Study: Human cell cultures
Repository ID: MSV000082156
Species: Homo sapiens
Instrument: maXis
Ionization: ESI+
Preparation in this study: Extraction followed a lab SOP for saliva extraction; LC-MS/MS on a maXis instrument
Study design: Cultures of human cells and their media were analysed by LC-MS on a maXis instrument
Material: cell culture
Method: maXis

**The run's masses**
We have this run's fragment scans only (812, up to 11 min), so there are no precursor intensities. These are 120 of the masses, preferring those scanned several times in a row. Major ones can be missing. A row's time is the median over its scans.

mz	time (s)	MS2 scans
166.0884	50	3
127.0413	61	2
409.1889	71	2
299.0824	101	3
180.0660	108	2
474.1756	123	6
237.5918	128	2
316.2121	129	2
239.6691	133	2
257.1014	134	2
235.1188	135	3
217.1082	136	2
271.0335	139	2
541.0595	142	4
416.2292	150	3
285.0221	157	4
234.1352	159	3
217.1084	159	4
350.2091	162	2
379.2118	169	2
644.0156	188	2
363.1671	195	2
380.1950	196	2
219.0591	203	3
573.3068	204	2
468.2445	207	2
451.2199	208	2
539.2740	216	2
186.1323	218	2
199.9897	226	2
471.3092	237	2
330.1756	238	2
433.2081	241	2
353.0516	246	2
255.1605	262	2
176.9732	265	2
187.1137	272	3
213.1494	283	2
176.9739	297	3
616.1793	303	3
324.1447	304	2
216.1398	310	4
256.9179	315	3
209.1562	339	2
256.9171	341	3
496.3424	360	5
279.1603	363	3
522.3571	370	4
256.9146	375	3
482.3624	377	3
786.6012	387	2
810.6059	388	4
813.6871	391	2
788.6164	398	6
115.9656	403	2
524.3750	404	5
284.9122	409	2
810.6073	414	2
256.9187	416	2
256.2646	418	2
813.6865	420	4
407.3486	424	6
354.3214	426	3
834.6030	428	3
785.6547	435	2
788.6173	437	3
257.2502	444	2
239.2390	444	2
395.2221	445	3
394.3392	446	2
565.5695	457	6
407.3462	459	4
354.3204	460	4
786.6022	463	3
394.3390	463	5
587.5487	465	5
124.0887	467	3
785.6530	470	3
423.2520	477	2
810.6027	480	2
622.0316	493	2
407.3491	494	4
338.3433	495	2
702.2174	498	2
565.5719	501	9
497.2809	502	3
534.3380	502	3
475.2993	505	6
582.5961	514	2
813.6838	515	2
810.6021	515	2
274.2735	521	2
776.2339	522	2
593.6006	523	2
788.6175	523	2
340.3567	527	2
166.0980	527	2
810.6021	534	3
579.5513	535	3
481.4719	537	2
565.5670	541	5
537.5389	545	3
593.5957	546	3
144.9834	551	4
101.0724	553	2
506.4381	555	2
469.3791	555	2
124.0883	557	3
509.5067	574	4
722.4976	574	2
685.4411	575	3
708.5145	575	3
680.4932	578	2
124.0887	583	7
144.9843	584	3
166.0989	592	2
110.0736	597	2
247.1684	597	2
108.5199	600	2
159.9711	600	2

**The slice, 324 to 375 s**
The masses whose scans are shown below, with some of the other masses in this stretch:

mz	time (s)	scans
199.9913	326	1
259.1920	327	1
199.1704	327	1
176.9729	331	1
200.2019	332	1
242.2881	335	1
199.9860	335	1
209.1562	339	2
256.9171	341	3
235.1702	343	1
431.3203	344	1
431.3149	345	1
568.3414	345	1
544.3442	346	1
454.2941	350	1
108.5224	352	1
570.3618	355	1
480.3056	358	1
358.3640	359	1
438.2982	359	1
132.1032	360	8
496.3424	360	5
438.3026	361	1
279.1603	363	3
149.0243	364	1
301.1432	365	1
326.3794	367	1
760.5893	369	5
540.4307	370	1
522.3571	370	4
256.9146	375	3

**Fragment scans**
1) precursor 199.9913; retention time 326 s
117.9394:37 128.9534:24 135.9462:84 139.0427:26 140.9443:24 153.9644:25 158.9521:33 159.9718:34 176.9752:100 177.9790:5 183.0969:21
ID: Reads as inorganic or metal-containing ion. This scan alone may not settle the call.

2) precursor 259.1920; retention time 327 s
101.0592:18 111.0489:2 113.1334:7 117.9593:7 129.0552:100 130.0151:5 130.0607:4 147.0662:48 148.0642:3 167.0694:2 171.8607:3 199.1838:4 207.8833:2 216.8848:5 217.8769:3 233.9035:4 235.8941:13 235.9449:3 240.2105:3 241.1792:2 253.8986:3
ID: C14H27O4+; most likely C14H26O4 as [M+H]+. No structure assigned.
Peak assignments:
- 147.0662 C6H11O4+
- 129.0552 C6H9O3+
- 113.1334 C8H17+
- 101.0592 C5H9O2+

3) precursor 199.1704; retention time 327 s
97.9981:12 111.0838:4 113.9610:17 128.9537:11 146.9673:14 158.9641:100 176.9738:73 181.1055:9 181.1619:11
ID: Tentative composition C12H23O2+. Some main peaks are unassigned, so the spectrum may be mixed.

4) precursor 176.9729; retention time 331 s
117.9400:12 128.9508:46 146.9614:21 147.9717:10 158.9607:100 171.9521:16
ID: Tentative composition CH7O6P2+.
Ranked candidates for CH6O6P2 [M+H]+:
- Medronic acid, O=P(O)(O)CP(=O)(O)O, p=0.42
- something else, p=0.58
Peak assignments:
- 158.9607 CH5O5P2+
- 146.9614 H5O5P2+
- 128.9508 H3O4P2+

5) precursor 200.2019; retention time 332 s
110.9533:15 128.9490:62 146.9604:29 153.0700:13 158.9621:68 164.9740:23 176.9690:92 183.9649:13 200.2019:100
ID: Tentative composition C12H26NO+. Some main peaks are unassigned, so the spectrum may be mixed.

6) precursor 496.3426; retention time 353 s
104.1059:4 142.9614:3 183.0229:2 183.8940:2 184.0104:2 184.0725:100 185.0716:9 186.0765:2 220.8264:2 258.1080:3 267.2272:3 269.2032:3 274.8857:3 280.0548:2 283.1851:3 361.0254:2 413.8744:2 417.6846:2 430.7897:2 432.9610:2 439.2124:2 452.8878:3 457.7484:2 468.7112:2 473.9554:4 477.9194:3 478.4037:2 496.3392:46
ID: The ion is C24H51NO7P+. Class: Glycerophospholipids.
Peak assignments:
- 496.3392 C24H51NO7P+ (precursor)
- 184.0725 C5H15NO4P+

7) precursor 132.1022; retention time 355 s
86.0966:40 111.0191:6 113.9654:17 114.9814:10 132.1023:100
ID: C6H14NO2+; most likely C6H13NO2 as [M+H]+. No structure assigned.
Peak assignments:
- 132.1023 C6H14NO2+ (precursor)
- 86.0966 C5H12N+

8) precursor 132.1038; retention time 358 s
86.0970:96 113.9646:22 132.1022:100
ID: C6H14NO2+; most likely C6H13NO2 as [M+H]+. No structure assigned.
Ranked candidates for C6H13NO2 [M+H]+:
- Leucine, CC(C)CC(N)C(=O)O, p=0.25
- Isoleucine, CCC(C)C(N)C(=O)O, p=0.11
- something else, p=0.64
Peak assignments:
- 132.1022 C6H14NO2+ (precursor)
- 86.0970 C5H12N+

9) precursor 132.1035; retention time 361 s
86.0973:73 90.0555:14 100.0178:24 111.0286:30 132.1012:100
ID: C6H14NO2+; most likely C6H13NO2 as [M+H]+. No structure assigned.
Peak assignments:
- 132.1012 C6H14NO2+ (precursor)
- 90.0555 C3H8NO2+
- 86.0973 C5H12N+

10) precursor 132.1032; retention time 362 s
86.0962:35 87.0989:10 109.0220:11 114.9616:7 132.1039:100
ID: C6H14NO2+; most likely C6H13NO2 as [M+H]+. No structure assigned.
Ranked candidates for C6H13NO2 [M+H]+:
- Leucine, CC(C)CC(N)C(=O)O, p=0.30
- Isoleucine, CCC(C)C(N)C(=O)O, p=0.04
- something else, p=0.66
Peak assignments:
- 132.1039 C6H14NO2+ (precursor)
- 86.0962 C5H12N+

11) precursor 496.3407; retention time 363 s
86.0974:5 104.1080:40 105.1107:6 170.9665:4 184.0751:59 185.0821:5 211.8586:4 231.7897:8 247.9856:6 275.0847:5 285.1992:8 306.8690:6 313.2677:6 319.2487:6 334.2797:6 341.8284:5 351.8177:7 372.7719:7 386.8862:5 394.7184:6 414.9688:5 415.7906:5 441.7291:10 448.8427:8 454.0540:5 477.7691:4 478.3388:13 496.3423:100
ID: LPC 16:0, C24H50NO7P, [M+H]+; lysophosphatidylcholine by its class-specific fragments.
Peak assignments:
- 496.3423 C24H51NO7P+ (precursor)
- 185.0821 C9H13O4+
- 104.1080 C5H14NO+
- 86.0974 C5H12N+

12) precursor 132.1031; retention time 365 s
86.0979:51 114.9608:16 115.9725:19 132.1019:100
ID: C6H14NO2+; most likely C6H13NO2 as [M+H]+. No structure assigned.
Peak assignments:
- 132.1019 C6H14NO2+ (precursor)
- 86.0979 C5H12N+

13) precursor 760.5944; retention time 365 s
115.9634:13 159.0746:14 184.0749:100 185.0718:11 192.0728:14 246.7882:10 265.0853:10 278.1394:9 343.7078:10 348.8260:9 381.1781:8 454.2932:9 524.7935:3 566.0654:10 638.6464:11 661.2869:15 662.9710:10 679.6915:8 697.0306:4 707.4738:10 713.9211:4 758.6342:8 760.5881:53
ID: PC 34:1, C42H82NO8P, [M+H]+; phosphatidylcholine by its class-specific fragments.
Peak assignments:
- 760.5881 C42H83NO8P+ (precursor)
- 454.2932 C21H45NO7P+
- 278.1394 C15H20NO4+

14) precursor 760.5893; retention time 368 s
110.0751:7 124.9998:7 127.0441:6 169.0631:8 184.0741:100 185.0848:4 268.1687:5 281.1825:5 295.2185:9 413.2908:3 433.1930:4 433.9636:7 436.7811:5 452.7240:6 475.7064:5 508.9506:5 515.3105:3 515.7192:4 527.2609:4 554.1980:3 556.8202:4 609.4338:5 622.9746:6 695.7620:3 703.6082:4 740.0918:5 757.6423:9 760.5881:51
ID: PC 34:1, C42H82NO8P, [M+H]+; phosphatidylcholine by its class-specific fragments. Sum composition; the individual chains are not resolved.
Peak assignments:
- 760.5881 C42H83NO8P+ (precursor)
- 184.0741 C5H15NO4P+
- 169.0631 C5H14O4P+
- 124.9998 C2H6O4P+

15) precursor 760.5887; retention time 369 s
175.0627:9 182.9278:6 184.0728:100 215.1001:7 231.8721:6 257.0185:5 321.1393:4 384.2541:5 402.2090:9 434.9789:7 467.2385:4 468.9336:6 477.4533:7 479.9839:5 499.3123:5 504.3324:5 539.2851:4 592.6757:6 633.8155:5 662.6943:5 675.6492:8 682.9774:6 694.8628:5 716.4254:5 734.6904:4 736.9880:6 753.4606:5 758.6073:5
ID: PC 34:1, C42H82NO8P, [M+H]+; phosphatidylcholine by its class-specific fragments. Sum composition; the individual chains are not resolved.
Peak assignments:
- 184.0728 C5H15NO4P+

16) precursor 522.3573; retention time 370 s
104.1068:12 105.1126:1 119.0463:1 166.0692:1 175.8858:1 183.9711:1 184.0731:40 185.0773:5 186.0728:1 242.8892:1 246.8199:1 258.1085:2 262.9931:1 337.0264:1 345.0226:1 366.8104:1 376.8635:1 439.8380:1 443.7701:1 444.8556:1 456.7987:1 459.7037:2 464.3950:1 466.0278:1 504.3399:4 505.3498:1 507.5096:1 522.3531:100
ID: Level 3: LPC 18:1 | C26H52NO7P | [M+H]+. The chain is known only by its carbons and double bonds.
Peak assignments:
- 522.3531 C26H53NO7P+ (precursor)
- 184.0731 C5H15NO4P+
- 104.1068 C5H14NO+

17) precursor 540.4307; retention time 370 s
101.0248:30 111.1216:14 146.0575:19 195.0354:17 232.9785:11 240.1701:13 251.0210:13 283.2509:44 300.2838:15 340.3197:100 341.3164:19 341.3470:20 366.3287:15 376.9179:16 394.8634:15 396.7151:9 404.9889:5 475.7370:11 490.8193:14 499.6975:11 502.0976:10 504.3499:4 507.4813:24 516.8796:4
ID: Tentative composition C31H58NO6+.

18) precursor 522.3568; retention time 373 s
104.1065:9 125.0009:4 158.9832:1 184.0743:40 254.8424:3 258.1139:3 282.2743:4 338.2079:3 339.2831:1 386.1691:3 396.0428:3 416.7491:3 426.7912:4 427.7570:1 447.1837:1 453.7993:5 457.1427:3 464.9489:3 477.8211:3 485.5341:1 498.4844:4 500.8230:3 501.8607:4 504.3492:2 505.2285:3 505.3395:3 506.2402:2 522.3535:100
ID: Fragments are those of a lysophosphatidylcholine. Mass fits LPC 18:1, C26H52NO7P, as [M+H]+. The chain is known only by its carbons and double bonds.
Peak assignments:
- 522.3535 C26H53NO7P+ (precursor)
- 504.3492 C26H51NO6P+
- 338.2079 C15H33NO5P+
- 184.0743 C5H15NO4P+
- 125.0009 C2H6O4P+
- 104.1065 C5H14NO+

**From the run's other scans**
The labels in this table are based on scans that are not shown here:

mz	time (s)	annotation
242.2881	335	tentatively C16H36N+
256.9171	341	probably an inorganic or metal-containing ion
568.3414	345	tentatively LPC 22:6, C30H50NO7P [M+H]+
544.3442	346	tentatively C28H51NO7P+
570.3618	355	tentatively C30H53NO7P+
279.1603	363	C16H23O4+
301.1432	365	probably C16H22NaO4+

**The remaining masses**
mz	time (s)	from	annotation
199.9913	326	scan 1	probably an inorganic or metal-containing ion
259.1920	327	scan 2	probably C14H26O4 [M+H]+
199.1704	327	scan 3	tentatively C12H23O2+ (the spectrum may be mixed)
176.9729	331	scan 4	tentatively CH7O6P2+
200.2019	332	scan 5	tentatively C12H26NO+ (the spectrum may be mixed)
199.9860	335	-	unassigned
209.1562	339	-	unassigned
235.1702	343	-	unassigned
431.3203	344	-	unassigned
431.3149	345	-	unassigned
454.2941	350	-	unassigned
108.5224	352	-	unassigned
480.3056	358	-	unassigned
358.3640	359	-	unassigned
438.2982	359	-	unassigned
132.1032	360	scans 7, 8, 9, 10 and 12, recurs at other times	probably C6H13NO2 [M+H]+ (perhaps background, or a peak's tail)
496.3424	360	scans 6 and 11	LPC 16:0, C24H50NO7P [M+H]+
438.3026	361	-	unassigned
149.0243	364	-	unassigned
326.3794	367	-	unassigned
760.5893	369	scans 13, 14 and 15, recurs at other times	PC 34:1, C42H82NO8P [M+H]+ (perhaps background, or a peak's tail)
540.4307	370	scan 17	tentatively C31H58NO6+
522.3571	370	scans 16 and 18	LPC 18:1, C26H52NO7P [M+H]+
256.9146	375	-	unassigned